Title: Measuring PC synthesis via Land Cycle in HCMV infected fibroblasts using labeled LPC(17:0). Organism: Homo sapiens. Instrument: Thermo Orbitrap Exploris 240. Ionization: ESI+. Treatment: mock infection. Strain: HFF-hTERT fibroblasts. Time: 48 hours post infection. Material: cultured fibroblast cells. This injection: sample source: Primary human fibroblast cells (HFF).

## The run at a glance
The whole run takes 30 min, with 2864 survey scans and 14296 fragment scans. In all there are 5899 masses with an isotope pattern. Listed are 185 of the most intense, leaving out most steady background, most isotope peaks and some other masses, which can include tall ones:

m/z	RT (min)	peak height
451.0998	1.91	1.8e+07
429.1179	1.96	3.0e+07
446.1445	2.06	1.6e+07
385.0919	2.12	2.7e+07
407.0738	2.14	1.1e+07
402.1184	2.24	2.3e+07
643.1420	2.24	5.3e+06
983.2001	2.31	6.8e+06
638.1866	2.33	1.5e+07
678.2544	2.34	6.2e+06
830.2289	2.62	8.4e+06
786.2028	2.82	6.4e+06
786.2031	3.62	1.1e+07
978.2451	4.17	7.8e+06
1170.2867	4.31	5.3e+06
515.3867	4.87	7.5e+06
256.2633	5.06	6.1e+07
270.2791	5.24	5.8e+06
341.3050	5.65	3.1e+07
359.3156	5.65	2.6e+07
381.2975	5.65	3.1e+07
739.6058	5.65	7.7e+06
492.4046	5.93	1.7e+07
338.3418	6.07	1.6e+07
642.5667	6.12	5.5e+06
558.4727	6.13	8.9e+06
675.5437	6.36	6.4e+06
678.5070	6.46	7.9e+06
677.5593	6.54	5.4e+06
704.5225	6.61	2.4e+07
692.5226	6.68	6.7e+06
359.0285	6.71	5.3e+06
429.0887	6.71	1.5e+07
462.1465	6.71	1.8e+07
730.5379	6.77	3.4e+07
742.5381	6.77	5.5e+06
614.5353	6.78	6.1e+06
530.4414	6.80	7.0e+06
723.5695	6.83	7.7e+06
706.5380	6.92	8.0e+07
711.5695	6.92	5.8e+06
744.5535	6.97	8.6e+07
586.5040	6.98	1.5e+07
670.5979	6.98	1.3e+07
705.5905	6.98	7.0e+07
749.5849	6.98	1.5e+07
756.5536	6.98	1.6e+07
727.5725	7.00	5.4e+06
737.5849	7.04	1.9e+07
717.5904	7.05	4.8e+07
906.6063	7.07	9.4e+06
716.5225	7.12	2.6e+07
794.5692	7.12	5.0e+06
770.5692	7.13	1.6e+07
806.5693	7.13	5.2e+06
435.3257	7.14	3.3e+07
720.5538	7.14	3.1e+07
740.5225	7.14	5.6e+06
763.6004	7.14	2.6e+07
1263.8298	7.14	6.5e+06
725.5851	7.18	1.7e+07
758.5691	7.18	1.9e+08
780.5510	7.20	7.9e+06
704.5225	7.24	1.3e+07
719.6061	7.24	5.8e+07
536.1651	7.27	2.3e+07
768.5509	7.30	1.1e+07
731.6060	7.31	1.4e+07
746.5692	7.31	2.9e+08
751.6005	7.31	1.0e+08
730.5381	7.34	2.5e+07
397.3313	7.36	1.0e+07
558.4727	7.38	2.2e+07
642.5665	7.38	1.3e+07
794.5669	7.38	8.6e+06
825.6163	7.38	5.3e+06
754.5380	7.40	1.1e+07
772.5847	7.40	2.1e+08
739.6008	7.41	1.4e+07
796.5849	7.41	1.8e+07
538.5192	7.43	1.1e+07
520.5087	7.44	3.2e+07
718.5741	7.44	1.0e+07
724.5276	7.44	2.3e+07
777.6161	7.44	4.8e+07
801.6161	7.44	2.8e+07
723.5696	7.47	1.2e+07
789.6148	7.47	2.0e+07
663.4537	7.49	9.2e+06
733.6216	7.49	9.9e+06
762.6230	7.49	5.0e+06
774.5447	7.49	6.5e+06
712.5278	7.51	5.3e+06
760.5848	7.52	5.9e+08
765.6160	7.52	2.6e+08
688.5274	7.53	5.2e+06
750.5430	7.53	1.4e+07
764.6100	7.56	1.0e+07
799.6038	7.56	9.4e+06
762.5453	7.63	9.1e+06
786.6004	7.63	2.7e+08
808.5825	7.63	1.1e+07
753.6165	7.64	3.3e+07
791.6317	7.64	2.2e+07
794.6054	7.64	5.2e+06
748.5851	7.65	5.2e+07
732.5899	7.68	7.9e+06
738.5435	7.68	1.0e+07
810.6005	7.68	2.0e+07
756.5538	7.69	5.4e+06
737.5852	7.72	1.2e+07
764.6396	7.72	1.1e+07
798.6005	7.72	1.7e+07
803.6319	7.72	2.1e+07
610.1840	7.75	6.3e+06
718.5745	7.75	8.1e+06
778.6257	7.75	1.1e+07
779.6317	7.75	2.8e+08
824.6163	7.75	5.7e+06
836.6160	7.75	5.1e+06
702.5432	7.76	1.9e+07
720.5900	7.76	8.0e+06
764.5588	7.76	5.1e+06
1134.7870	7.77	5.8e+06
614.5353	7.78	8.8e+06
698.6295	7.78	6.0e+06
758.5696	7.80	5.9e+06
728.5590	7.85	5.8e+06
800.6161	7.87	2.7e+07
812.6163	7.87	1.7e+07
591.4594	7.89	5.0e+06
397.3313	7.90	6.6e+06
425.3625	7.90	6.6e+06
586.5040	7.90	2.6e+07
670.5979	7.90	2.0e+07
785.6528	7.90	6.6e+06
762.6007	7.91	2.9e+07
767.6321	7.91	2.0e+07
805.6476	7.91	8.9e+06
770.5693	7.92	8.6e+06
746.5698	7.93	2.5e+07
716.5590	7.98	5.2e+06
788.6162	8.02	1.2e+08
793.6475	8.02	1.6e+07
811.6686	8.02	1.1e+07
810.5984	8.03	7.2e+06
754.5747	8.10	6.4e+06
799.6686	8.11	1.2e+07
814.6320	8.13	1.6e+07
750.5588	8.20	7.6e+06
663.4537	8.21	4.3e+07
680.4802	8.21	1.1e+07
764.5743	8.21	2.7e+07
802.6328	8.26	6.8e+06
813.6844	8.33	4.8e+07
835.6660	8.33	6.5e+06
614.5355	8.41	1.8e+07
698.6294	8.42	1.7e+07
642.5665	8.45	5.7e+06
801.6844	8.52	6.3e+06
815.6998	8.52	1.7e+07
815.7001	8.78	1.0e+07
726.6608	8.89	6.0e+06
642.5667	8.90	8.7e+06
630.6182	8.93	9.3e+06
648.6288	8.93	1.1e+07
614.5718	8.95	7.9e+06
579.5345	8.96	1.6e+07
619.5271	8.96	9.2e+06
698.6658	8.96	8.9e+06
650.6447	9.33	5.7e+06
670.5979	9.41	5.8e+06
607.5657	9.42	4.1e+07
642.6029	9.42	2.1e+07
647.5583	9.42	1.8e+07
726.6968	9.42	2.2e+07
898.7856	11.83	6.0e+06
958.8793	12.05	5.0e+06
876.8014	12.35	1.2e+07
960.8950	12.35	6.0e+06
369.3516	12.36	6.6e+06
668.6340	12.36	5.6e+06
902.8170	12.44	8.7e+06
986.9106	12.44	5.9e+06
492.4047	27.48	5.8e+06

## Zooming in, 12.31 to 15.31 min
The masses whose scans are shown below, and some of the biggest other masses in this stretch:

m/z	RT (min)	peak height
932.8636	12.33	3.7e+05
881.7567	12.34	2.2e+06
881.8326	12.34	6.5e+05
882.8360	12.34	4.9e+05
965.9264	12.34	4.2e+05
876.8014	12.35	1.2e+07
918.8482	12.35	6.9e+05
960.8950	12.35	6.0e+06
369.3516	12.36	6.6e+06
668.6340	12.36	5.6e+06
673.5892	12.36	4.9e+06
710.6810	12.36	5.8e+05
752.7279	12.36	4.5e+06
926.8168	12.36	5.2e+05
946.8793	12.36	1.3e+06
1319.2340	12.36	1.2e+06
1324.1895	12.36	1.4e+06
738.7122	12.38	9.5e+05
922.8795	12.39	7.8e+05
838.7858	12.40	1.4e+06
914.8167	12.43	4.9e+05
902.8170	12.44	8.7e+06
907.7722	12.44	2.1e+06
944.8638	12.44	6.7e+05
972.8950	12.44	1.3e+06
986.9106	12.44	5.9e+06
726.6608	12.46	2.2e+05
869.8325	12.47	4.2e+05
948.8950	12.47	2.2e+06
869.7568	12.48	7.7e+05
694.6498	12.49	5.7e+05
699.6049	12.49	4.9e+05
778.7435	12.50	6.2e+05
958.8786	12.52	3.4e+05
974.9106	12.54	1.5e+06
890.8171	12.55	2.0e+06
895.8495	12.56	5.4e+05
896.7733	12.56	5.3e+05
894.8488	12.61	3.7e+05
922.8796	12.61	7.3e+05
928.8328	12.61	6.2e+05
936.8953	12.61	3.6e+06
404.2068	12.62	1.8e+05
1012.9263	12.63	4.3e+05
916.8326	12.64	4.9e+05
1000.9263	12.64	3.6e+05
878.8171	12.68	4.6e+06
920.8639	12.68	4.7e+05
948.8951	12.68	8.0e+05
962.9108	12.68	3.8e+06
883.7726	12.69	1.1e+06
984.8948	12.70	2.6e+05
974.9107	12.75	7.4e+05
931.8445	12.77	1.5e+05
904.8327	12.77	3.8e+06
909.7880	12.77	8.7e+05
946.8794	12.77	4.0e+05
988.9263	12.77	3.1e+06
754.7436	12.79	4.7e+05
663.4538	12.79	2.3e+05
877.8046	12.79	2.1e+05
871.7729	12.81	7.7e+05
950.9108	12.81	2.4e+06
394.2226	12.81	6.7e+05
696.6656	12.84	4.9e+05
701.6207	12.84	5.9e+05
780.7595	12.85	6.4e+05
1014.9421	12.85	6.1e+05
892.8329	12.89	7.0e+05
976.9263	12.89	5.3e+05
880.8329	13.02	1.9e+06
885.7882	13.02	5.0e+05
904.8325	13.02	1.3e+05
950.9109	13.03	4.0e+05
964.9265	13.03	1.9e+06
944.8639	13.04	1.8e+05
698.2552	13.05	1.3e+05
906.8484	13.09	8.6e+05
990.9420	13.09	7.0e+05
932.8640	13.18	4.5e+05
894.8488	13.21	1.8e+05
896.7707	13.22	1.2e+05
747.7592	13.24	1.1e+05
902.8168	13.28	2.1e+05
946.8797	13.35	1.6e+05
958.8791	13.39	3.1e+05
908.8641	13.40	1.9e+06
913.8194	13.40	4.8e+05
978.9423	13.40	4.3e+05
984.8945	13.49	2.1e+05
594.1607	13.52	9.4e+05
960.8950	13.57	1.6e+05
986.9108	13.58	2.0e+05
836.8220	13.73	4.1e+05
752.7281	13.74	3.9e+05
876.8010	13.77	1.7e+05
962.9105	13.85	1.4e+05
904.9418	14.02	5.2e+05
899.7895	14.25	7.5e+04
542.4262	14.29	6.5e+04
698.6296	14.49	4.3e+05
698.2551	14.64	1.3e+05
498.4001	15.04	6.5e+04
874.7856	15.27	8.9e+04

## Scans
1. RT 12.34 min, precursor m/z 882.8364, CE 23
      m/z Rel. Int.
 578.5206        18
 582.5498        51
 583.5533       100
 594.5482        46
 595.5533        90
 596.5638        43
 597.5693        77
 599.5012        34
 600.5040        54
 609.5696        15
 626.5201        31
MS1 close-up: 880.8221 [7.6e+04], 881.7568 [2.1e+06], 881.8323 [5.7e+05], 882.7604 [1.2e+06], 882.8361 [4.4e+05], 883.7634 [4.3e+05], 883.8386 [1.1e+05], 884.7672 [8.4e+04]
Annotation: Best ion formula, uncertain: C55H110NO6+. The selected precursor is its M+2 isotope peak. Confidence 0.57. The spectrum may be mixed.

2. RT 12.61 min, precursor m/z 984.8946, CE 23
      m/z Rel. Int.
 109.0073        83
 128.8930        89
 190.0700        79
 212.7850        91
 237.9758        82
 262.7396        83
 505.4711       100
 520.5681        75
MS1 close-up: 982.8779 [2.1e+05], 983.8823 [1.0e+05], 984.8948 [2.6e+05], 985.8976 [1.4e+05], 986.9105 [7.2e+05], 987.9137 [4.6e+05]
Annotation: Best ion formula, uncertain: C63H118NO6+. A better scan would help confirm this. Some main peaks are unassigned, so the spectrum may be mixed.

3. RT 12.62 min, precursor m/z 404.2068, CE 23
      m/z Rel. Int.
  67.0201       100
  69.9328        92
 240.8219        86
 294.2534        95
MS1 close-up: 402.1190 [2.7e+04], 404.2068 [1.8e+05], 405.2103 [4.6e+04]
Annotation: Best ion formula, uncertain: C22H30NO6+. Some main peaks are unassigned, so the spectrum may be mixed.

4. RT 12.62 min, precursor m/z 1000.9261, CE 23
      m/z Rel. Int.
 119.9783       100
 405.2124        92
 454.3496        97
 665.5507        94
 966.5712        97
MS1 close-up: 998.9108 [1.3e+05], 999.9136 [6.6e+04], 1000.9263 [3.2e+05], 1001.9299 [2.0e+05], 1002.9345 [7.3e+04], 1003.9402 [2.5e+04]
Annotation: Best ion formula, uncertain: C64H122NO6+. A better scan would help confirm this. Some main peaks are unassigned, so the spectrum may be mixed.

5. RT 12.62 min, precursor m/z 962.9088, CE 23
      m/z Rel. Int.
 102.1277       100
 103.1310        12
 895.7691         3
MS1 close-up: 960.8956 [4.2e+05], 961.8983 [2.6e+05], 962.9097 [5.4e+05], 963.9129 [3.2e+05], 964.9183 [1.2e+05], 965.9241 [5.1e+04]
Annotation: Best ion formula, uncertain: C61H120NO6+. Confidence 0.81. Class: Glycerolipids. A better scan would help confirm this.

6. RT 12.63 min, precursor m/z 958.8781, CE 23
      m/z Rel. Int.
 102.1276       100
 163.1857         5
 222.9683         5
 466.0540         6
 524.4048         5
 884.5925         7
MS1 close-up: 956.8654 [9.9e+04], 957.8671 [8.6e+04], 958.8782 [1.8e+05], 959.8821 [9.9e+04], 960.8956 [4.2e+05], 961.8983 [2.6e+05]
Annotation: Best ion formula, uncertain: C61H116NO6+. A better scan would help confirm this. Confidence 0.88.

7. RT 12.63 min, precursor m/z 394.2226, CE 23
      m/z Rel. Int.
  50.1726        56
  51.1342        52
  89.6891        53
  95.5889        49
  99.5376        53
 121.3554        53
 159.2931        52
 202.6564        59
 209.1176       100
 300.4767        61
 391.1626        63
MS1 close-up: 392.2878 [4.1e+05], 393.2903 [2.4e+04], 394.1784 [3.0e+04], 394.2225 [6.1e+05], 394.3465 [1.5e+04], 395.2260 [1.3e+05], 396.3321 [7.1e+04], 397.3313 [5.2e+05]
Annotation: Best ion formula, uncertain: C21H32NO6+. A better scan would help confirm this. Some main peaks are unassigned, so the spectrum may be mixed.

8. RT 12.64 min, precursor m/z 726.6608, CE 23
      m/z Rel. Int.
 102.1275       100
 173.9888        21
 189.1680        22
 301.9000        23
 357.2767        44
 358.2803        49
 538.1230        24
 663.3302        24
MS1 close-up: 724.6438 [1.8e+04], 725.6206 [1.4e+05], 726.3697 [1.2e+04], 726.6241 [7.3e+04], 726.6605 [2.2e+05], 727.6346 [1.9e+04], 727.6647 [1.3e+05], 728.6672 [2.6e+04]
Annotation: Best ion formula, uncertain: C44H88NO6+. A better scan would help confirm this.

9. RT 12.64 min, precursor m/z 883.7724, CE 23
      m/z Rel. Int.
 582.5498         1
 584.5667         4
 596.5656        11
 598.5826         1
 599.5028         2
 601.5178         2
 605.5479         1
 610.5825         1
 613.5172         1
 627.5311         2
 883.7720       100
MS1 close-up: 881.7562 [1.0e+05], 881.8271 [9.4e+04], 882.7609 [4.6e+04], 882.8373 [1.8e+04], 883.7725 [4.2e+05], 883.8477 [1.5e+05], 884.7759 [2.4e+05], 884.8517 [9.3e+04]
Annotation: Best ion formula, uncertain: C55H104NaO6+.

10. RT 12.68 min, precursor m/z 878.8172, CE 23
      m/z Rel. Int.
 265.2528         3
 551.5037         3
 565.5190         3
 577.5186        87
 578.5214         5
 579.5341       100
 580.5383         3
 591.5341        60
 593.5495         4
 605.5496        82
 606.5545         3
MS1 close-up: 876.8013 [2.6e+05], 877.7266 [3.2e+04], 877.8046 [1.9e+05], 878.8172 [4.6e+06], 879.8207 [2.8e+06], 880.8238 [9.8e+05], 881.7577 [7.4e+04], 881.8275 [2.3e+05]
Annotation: Lipid: TG 52:1 (C55H104O6, [M+NH4]+).
Assigned peaks: 577.5186: C37H69O4+ | 579.5341: C37H71O4+ | 591.5341: C38H71O4+ | 605.5496: C39H73O4+

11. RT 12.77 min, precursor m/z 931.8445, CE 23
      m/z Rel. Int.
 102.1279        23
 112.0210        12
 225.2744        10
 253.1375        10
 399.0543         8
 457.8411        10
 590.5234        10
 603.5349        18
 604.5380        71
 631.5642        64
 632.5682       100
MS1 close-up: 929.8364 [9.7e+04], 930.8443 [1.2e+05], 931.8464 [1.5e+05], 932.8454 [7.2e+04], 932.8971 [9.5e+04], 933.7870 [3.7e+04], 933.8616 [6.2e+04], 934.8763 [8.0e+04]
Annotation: Best ion formula, uncertain: C58H111N2O6+. This ion alone may not settle the call. Confidence 0.65.
Assigned peaks: 102.1279: C6H16N+ | 603.5349: C39H71O4+ | 631.5642: C41H75O4+

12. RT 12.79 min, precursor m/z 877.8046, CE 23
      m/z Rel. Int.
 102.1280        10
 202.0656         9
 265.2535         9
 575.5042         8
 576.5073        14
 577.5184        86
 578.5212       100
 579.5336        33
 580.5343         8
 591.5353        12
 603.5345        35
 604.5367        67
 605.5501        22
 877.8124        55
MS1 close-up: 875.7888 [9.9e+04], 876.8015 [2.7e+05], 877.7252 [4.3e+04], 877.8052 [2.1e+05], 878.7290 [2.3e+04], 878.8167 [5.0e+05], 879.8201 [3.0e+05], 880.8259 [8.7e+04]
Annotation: Ion formula C55H106NO6+; adduct and structure open. Confidence 0.94. Class: Glycerolipids. The selected precursor is its M+1 isotope peak.

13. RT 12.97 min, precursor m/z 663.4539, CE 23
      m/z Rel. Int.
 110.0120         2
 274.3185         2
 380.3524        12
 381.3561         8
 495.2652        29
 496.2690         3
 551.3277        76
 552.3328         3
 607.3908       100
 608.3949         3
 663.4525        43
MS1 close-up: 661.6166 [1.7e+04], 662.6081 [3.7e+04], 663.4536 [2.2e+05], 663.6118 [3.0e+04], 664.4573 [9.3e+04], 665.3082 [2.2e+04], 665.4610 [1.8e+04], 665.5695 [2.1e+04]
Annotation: Tentative: Tris(2,4-di-tert-butylphenyl)phosphate (C42H63O4P, [M+H]+), CC(C)(C)c1ccc(OP(=O)(Oc2ccc(C(C)(C)C)cc2C(C)(C)C)Oc2ccc(C(C)(C)C)cc2C(C)(C)C)c(C(C)(C)C)c1, or a close isomer.
Assigned peaks: 495.2652: C30H40O4P+ | 551.3277: C34H48O4P+ | 607.3908: C38H56O4P+ | 663.4525: C42H64O4P+ precursor

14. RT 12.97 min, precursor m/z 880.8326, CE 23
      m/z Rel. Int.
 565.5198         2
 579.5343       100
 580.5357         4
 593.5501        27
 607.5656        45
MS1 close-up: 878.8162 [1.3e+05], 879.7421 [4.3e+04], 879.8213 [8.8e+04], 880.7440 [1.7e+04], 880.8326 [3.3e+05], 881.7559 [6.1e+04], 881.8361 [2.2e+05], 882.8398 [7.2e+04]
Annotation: [M+NH4]+ of TG 52:0, C55H106O6 (rule-based lipid annotation).
Assigned peaks: 579.5343: C37H71O4+ | 593.5501: C38H73O4+ | 607.5656: C39H75O4+

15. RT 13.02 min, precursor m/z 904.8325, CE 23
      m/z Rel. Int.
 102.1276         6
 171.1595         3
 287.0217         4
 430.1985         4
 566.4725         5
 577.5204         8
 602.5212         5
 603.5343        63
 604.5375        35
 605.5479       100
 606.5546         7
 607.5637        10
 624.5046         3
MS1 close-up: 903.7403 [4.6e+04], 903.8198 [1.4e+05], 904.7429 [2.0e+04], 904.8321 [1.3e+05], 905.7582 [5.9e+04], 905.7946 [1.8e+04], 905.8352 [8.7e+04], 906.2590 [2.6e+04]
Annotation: Lipid: TG 54:2 (C57H106O6, [M+NH4]+). Only the total of carbons and double bonds is known.
Assigned peaks: 102.1276: C6H16N+ | 577.5204: C37H69O4+ | 603.5343: C39H71O4+

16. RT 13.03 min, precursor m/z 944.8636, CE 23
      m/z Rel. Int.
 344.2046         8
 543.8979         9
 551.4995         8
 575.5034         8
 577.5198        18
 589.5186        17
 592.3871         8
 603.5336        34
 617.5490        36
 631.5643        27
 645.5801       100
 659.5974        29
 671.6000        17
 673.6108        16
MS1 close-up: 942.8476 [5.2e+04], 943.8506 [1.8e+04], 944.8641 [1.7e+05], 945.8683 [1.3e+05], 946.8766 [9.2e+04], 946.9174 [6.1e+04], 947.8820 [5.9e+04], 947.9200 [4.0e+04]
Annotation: Level 3: TG 57:3 | C60H110O6 | [M+NH4]+.
Assigned peaks: 575.5034: C37H67O4+ | 577.5198: C37H69O4+ | 589.5186: C38H69O4+ | 603.5336: C39H71O4+ | 617.5490: C40H73O4+ | 631.5643: C41H75O4+ | 645.5801: C42H77O4+ | 659.5974: C43H79O4+ | 673.6108: C44H81O4+

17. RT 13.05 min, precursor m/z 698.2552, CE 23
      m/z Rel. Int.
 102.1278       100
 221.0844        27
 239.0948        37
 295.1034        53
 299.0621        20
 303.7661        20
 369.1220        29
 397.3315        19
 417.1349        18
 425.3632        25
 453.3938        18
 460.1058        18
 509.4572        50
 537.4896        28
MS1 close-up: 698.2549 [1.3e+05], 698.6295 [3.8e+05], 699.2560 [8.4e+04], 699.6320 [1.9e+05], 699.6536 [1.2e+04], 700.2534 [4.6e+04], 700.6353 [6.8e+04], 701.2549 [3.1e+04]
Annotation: Unassigned. The spectrum may be mixed.

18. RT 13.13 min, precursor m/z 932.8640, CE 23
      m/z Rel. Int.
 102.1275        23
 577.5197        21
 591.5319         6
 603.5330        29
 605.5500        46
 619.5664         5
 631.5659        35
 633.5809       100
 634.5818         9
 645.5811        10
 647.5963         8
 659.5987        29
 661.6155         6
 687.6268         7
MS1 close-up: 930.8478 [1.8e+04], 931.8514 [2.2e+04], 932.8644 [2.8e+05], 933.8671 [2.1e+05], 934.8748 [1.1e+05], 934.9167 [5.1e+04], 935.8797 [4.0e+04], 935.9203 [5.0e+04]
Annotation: Ion formula C59H114NO6+; adduct and structure open. Confidence 1.00. Class: Glycerolipids.
Assigned peaks: 577.5197: C37H69O4+ | 603.5330: C39H71O4+ | 605.5500: C39H73O4+ | 619.5664: C40H75O4+ | 631.5659: C41H75O4+ | 633.5809: C41H77O4+ | 645.5811: C42H77O4+ | 647.5963: C42H79O4+ | 659.5987: C43H79O4+ | 687.6268: C45H83O4+

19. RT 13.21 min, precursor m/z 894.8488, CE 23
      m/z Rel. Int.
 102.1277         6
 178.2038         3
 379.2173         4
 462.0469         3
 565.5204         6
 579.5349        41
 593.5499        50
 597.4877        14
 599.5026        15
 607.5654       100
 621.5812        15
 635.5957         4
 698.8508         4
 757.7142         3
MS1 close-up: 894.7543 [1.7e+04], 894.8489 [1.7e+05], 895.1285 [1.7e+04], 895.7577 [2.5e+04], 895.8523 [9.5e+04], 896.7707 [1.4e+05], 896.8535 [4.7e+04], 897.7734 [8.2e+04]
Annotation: Lipid: TG 53:0 (C56H108O6, [M+NH4]+).
Assigned peaks: 102.1277: C6H16N+ | 565.5204: C36H69O4+ | 579.5349: C37H71O4+ | 593.5499: C38H73O4+ | 607.5654: C39H75O4+ | 621.5812: C40H77O4+ | 635.5957: C41H79O4+

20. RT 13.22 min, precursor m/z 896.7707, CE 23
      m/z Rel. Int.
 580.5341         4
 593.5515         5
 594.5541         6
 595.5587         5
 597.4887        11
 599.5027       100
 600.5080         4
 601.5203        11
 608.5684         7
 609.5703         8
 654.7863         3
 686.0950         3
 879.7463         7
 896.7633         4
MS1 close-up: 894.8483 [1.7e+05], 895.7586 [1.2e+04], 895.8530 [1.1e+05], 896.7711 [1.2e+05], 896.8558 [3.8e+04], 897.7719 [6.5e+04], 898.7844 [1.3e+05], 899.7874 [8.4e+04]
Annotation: Level 3: TG 54:6 | C57H98O6 | [M+NH4]+. Only the total of carbons and double bonds is known.
Assigned peaks: 593.5515: C38H73O4+ | 597.4887: C39H65O4+ | 599.5027: C39H67O4+ | 601.5203: C39H69O4+ | 896.7633: C57H102NO6+ precursor

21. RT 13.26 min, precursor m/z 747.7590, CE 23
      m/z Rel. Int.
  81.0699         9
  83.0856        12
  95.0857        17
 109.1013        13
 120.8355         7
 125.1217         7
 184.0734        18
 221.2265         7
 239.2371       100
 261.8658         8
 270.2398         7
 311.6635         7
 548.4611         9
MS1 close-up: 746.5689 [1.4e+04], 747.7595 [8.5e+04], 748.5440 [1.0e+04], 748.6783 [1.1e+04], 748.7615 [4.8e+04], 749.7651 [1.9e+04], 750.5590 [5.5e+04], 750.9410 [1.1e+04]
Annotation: Ranked ion formulas (unconfirmed): C50H99O3+, score 0.85. Top candidate: [M+H]+ of C50H98O3. If C50H99O3+: peaks explained: 239.2371 C16H31O+, 221.2265 C16H29+, 109.1013 C8H13+, 95.0857 C7H11+, 83.0856 C6H11+, 81.0699 C6H9+.

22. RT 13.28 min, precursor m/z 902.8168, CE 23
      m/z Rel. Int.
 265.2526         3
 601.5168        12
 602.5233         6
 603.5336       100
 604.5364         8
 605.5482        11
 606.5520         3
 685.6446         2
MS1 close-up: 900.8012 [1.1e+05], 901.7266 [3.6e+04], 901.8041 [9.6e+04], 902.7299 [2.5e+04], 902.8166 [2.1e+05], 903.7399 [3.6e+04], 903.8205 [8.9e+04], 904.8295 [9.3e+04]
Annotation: triacylglycerol; TG 54:3; C57H104O6; [M+NH4]+. Sum composition; the individual chains are not resolved.
Assigned peaks: 603.5336: C39H71O4+

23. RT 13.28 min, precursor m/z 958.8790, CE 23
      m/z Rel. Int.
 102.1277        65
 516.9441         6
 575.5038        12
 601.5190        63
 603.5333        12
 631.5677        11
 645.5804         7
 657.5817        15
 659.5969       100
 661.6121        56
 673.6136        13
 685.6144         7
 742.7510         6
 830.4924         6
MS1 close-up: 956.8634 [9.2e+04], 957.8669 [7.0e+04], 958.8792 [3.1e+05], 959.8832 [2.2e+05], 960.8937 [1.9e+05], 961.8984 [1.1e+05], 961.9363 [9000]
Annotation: Ion formula C61H116NO6+; adduct and structure open. Confidence 0.99. Class: Glycerolipids.
Assigned peaks: 575.5038: C37H67O4+ | 601.5190: C39H69O4+ | 603.5333: C39H71O4+ | 645.5804: C42H77O4+ | 657.5817: C43H77O4+ | 659.5969: C43H79O4+ | 661.6121: C43H81O4+ | 673.6136: C44H81O4+ | 685.6144: C45H81O4+

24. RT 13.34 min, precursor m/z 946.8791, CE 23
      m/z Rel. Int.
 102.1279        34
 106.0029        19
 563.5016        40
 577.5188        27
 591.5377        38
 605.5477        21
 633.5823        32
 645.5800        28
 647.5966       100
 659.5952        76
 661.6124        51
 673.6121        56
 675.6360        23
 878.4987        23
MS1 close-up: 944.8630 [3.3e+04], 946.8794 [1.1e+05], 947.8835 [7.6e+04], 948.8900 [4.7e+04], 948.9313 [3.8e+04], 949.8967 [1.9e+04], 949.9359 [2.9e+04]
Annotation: Ion formula C60H116NO6+; adduct and structure open. Confidence 1.00. Class: Glycerolipids.
Assigned peaks: 563.5016: C36H67O4+ | 577.5188: C37H69O4+ | 633.5823: C41H77O4+ | 645.5800: C42H77O4+ | 647.5966: C42H79O4+ | 659.5952: C43H79O4+ | 661.6124: C43H81O4+ | 673.6121: C44H81O4+

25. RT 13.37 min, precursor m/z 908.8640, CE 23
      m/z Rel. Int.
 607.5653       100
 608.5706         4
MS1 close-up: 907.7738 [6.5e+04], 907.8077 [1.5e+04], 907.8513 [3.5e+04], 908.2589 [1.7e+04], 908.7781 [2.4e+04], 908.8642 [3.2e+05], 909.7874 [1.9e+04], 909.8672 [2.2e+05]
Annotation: Lipid: TG 54:0 (C57H110O6, [M+NH4]+). Sum composition; the individual chains are not resolved.
Assigned peaks: 607.5653: C39H75O4+

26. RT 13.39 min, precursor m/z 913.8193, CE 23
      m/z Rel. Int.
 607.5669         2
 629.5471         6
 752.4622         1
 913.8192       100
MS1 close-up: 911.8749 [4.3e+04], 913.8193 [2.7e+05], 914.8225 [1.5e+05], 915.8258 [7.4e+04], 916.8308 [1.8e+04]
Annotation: Elutes with scan 25, and the two masses fit one molecule, C57H110O6, as [M+NH4]+ there and [M+Na]+ here. That would make the ion C57H110NaO6+.
Assigned peaks: 607.5669: C39H75O4+ | 629.5471: C39H74NaO4+ | 913.8192: C57H110NaO6+ precursor

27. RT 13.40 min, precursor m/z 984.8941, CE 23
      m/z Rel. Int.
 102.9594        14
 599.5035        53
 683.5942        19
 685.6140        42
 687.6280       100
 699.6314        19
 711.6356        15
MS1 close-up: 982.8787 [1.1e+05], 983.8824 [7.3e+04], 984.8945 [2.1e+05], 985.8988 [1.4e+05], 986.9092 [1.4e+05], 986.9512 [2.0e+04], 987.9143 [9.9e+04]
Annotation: Lipid: TG 60:4 (C63H114O6, [M+NH4]+). Only the total of carbons and double bonds is known.
Assigned peaks: 599.5035: C39H67O4+ | 685.6140: C45H81O4+ | 687.6280: C45H83O4+

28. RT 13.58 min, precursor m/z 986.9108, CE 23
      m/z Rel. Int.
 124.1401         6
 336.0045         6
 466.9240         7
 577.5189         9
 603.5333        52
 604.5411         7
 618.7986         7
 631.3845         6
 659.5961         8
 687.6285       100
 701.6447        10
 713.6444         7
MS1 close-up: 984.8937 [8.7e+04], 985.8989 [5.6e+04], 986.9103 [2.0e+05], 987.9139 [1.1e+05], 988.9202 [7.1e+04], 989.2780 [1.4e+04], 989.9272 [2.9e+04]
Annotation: Level 3: TG 60:3 | C63H116O6 | [M+NH4]+.
Assigned peaks: 577.5189: C37H69O4+ | 603.5333: C39H71O4+ | 659.5961: C43H79O4+ | 687.6285: C45H83O4+ | 701.6447: C46H85O4+ | 713.6444: C47H85O4+

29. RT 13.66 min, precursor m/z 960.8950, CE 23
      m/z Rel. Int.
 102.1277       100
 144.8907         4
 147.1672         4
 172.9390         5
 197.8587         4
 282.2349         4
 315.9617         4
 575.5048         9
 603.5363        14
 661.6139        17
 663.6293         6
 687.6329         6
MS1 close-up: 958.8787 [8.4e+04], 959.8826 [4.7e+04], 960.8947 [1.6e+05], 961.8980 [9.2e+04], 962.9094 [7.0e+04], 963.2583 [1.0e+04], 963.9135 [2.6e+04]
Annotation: Ion formula C61H118NO6+; adduct and structure open. Confidence 0.96. Class: Glycerolipids.
Assigned peaks: 575.5048: C37H67O4+ | 661.6139: C43H81O4+ | 663.6293: C43H83O4+

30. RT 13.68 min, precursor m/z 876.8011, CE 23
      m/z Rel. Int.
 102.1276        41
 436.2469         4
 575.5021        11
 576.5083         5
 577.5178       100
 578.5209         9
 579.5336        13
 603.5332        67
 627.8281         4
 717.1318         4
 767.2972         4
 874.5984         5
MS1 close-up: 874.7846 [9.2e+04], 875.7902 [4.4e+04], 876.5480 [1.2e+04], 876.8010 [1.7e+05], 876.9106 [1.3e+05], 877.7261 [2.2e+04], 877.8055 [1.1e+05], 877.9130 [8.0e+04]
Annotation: Ion formula C55H106NO6+; adduct and structure open. Confidence 1.00. Class: Glycerolipids.
Assigned peaks: 575.5021: C37H67O4+ | 577.5178: C37H69O4+ | 579.5336: C37H71O4+ | 603.5332: C39H71O4+

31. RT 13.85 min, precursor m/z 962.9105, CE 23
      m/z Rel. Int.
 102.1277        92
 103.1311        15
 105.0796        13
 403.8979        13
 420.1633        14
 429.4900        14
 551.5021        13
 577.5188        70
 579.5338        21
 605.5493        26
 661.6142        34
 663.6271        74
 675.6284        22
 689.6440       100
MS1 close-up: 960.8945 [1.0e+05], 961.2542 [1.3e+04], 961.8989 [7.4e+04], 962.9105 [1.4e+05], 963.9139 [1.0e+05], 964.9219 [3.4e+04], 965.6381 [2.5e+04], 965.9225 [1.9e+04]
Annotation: Ion formula C61H120NO6+; adduct and structure open. Confidence 1.00.
Assigned peaks: 551.5021: C35H67O4+ | 577.5188: C37H69O4+ | 579.5338: C37H71O4+ | 605.5493: C39H73O4+ | 661.6142: C43H81O4+ | 663.6271: C43H83O4+ | 675.6284: C44H83O4+ | 689.6440: C45H85O4+

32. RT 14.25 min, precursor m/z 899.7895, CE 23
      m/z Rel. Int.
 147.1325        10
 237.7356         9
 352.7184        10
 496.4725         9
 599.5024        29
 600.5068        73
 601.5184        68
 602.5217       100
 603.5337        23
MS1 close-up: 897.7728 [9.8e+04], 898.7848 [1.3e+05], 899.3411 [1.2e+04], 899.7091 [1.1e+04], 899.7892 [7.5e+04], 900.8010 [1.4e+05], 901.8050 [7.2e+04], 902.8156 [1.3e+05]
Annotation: Ion formula C57H104NO6+; adduct and structure open. The selected precursor is its M+1 isotope peak.

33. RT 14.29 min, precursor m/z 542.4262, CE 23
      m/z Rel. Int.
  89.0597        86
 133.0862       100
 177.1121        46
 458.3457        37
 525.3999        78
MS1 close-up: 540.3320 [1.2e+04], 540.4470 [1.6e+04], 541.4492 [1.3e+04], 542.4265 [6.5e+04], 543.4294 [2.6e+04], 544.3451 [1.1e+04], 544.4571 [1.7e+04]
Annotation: Ion C27H60NO9+, likely [M+NH4]+ of C27H56O9; structure open. Confidence 0.97. Class: Organooxygen compounds.
Assigned peaks: 89.0597: C4H9O2+ | 133.0862: C6H13O3+ | 177.1121: C8H17O4+ | 525.3999: C27H57O9+
Chance of each structure for C27H56O9 [M+NH4]+: CCCCCCCCCCCOCCOCCOCCOCCOCCOCCOCCOCCO 0.30 | other 0.70

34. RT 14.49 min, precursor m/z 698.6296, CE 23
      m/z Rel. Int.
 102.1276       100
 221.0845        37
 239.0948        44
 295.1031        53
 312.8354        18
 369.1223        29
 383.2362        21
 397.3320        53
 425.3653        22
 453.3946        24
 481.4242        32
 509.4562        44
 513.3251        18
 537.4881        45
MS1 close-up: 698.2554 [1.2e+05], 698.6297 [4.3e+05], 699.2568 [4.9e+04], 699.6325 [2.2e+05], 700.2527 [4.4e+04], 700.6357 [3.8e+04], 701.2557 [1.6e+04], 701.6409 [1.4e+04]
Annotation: Ion formula C42H84NO6+; adduct and structure open. Confidence 0.99. Class: Glycerolipids.
Assigned peaks: 397.3320: C24H45O4+ | 453.3946: C28H53O4+ | 481.4242: C30H57O4+ | 509.4562: C32H61O4+ | 537.4881: C34H65O4+

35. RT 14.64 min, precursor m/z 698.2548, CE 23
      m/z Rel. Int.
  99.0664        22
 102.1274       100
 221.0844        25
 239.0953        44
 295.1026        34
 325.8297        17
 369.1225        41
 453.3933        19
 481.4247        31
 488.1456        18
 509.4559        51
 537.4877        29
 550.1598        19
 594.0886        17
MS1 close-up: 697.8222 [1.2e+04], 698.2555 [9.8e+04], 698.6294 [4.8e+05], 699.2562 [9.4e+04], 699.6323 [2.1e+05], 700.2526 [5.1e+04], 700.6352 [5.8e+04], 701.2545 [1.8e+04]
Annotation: No confident match or formula. The spectrum may be mixed.

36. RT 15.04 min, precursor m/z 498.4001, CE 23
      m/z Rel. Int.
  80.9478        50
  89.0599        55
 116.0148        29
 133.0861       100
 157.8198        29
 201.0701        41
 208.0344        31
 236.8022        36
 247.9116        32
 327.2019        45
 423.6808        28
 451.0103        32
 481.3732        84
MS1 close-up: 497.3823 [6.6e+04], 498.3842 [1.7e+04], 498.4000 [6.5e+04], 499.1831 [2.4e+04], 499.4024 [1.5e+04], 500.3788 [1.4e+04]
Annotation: Best ion formula, uncertain: C25H56NO8+. The call may need more than this one scan.

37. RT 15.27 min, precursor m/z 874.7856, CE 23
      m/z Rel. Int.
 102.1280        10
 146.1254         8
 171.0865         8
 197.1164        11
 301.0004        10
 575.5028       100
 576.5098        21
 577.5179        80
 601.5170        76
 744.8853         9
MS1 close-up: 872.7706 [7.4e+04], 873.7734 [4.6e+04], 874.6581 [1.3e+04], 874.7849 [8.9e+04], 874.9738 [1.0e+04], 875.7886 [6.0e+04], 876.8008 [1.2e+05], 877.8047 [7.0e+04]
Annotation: [M+NH4]+ of TG 52:3, C55H100O6 (rule-based lipid annotation). Sum composition; the individual chains are not resolved.
Assigned peaks: 102.1280: C6H16N+ | 197.1164: C11H17O3+ | 575.5028: C37H67O4+ | 576.5098: C37H68O4+• | 577.5179: C37H69O4+

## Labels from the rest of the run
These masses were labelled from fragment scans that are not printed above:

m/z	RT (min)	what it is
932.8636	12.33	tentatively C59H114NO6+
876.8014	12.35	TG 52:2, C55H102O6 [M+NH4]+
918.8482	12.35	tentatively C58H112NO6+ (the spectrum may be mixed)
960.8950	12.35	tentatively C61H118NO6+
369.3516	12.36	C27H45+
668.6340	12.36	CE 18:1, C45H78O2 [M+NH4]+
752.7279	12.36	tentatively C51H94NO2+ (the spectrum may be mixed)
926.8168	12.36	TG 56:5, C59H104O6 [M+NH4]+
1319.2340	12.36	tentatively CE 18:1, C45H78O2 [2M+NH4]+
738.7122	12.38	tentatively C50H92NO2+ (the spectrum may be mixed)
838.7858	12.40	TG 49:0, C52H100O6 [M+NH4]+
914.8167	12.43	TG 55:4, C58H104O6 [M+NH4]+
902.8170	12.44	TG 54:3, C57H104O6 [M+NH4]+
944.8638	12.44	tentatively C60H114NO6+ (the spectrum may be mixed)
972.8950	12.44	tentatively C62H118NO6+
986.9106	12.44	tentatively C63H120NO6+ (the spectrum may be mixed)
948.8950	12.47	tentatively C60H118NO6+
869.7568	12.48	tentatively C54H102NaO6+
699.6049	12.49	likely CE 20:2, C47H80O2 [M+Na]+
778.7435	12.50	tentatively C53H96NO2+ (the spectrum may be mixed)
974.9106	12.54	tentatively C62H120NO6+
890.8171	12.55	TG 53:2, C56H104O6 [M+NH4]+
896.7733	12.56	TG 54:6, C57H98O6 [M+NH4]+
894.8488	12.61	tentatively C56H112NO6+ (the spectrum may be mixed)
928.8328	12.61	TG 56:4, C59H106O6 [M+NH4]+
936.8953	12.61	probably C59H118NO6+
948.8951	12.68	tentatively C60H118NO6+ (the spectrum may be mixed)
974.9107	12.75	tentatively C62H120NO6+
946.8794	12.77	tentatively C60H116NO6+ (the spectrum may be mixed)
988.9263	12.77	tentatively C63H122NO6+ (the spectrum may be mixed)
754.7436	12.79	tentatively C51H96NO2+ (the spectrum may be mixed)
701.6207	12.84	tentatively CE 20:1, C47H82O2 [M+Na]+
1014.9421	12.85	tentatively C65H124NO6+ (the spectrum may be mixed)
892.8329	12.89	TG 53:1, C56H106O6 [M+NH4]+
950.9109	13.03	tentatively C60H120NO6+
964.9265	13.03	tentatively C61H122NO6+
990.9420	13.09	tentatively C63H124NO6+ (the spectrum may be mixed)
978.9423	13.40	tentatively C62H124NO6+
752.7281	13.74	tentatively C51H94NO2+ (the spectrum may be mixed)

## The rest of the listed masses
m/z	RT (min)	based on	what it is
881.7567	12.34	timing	probably [M+Na]+ of the molecule that gives 876.8014 (TG 52:2)
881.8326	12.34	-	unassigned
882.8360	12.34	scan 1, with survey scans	probably an isotope peak of 881.8326
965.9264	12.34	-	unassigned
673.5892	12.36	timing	probably [M+Na]+ of the molecule that gives 668.6340 (CE 18:1)
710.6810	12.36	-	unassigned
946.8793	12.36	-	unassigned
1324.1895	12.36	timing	probably [2M+Na]+ of the molecule that gives 668.6340 (CE 18:1)
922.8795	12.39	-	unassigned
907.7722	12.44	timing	probably [M+Na]+ of the molecule that gives 902.8170 (TG 54:3)
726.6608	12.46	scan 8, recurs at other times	tentatively C44H88NO6+ (perhaps background, or a peak's tail)
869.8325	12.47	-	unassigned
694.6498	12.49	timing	probably [M+NH4]+ of the molecule that gives 699.6049 (likely CE 20:2)
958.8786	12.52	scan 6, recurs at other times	tentatively C61H116NO6+ (perhaps background, or a peak's tail)
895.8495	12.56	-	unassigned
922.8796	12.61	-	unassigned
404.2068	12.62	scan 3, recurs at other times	tentatively C22H30NO6+ (the spectrum may be mixed) (perhaps background, or a peak's tail)
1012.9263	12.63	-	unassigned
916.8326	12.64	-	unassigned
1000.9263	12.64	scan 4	tentatively C64H122NO6+ (the spectrum may be mixed)
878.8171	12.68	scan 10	TG 52:1, C55H104O6 [M+NH4]+
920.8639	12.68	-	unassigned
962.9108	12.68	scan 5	tentatively C61H120NO6+
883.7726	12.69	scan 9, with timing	probably [M+Na]+ of the molecule that gives 878.8171 (TG 52:1)
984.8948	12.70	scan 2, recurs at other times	tentatively C63H118NO6+ (the spectrum may be mixed) (perhaps background, or a peak's tail)
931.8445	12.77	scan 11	tentatively C58H111N2O6+
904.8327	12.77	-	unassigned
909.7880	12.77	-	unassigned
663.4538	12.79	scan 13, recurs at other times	tentatively Tris(2,4-di-tert-butylphenyl)phosphate or an isomer, C42H63O4P [M+H]+, usually a lab contaminant (perhaps background, or a peak's tail)
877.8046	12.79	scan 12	perhaps an isotope peak of C55H106NO6+
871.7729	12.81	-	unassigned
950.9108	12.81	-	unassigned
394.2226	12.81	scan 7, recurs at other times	tentatively C21H32NO6+ (the spectrum may be mixed) (perhaps background, or a peak's tail)
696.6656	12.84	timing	probably [M+NH4]+ of the molecule that gives 701.6207 (tentatively CE 20:1)
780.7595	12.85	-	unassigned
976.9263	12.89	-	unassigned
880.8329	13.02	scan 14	TG 52:0, C55H106O6 [M+NH4]+
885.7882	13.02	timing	probably [M+Na]+ of the molecule that gives 880.8329 (TG 52:0)
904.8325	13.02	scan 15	TG 54:2, C57H106O6 [M+NH4]+
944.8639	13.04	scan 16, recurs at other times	TG 57:3, C60H110O6 [M+NH4]+ (perhaps background, or a peak's tail)
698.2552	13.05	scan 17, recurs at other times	unassigned (perhaps background, or a peak's tail)
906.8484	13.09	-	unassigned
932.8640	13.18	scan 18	C59H114NO6+
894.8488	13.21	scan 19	TG 53:0, C56H108O6 [M+NH4]+
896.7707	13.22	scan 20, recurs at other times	TG 54:6, C57H98O6 [M+NH4]+ (perhaps background, or a peak's tail)
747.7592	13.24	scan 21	unassigned
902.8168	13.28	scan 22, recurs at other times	TG 54:3, C57H104O6 [M+NH4]+ (perhaps background, or a peak's tail)
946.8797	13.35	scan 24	C60H116NO6+
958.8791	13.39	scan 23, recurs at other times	C61H116NO6+ (perhaps background, or a peak's tail)
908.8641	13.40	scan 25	TG 54:0, C57H110O6 [M+NH4]+
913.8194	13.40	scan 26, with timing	probably [M+Na]+ of the molecule that gives 908.8641 (TG 54:0)
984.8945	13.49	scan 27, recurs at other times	TG 60:4, C63H114O6 [M+NH4]+ (perhaps background, or a peak's tail)
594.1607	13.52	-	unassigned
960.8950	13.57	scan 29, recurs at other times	C61H118NO6+ (perhaps background, or a peak's tail)
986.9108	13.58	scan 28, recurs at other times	TG 60:3, C63H116O6 [M+NH4]+ (perhaps background, or a peak's tail)
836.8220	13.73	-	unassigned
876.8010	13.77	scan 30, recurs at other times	C55H106NO6+ (perhaps background, or a peak's tail)
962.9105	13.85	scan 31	C61H120NO6+
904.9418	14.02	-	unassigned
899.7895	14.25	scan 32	perhaps an isotope peak of C57H104NO6+
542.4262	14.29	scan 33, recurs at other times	probably C27H56O9 [M+NH4]+ (perhaps background, or a peak's tail)
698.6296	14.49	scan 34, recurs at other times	C42H84NO6+ (perhaps background, or a peak's tail)
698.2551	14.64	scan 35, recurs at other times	unassigned (perhaps background, or a peak's tail)
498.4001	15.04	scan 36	tentatively C25H56NO8+
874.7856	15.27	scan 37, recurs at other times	TG 52:3, C55H100O6 [M+NH4]+ (perhaps background, or a peak's tail)

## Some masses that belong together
- At 12.35 min, 2 masses probably come from one molecule, TG 52:2 (C55H102O6): 876.8014 [M+NH4]+ and 881.7567 [M+Na]+.
- At 12.36 min, 3 masses probably come from one molecule, CE 18:1 (C45H78O2): 668.6340 [M+NH4]+, 673.5892 [M+Na]+ and 1324.1895 [2M+Na]+.
- At 12.44 min, 2 masses probably come from one molecule, TG 54:3 (C57H104O6): 902.8170 [M+NH4]+ and 907.7722 [M+Na]+.
- At 12.49 min, 2 masses probably come from one molecule, likely CE 20:2 (C47H80O2): 699.6049 [M+Na]+ and 694.6498 [M+NH4]+.
- At 12.68 min, 2 masses probably come from one molecule, TG 52:1 (C55H104O6): 878.8171 [M+NH4]+ and 883.7726 [M+Na]+.
- At 12.84 min, 2 masses probably come from one molecule, tentatively CE 20:1 (C47H82O2): 701.6207 [M+Na]+ and 696.6656 [M+NH4]+.
- At 13.02 min, 2 masses probably come from one molecule, TG 52:0 (C55H106O6): 880.8329 [M+NH4]+ and 885.7882 [M+Na]+.
- At 13.40 min, 2 masses probably come from one molecule, TG 54:0 (C57H110O6): 908.8641 [M+NH4]+ and 913.8194 [M+Na]+.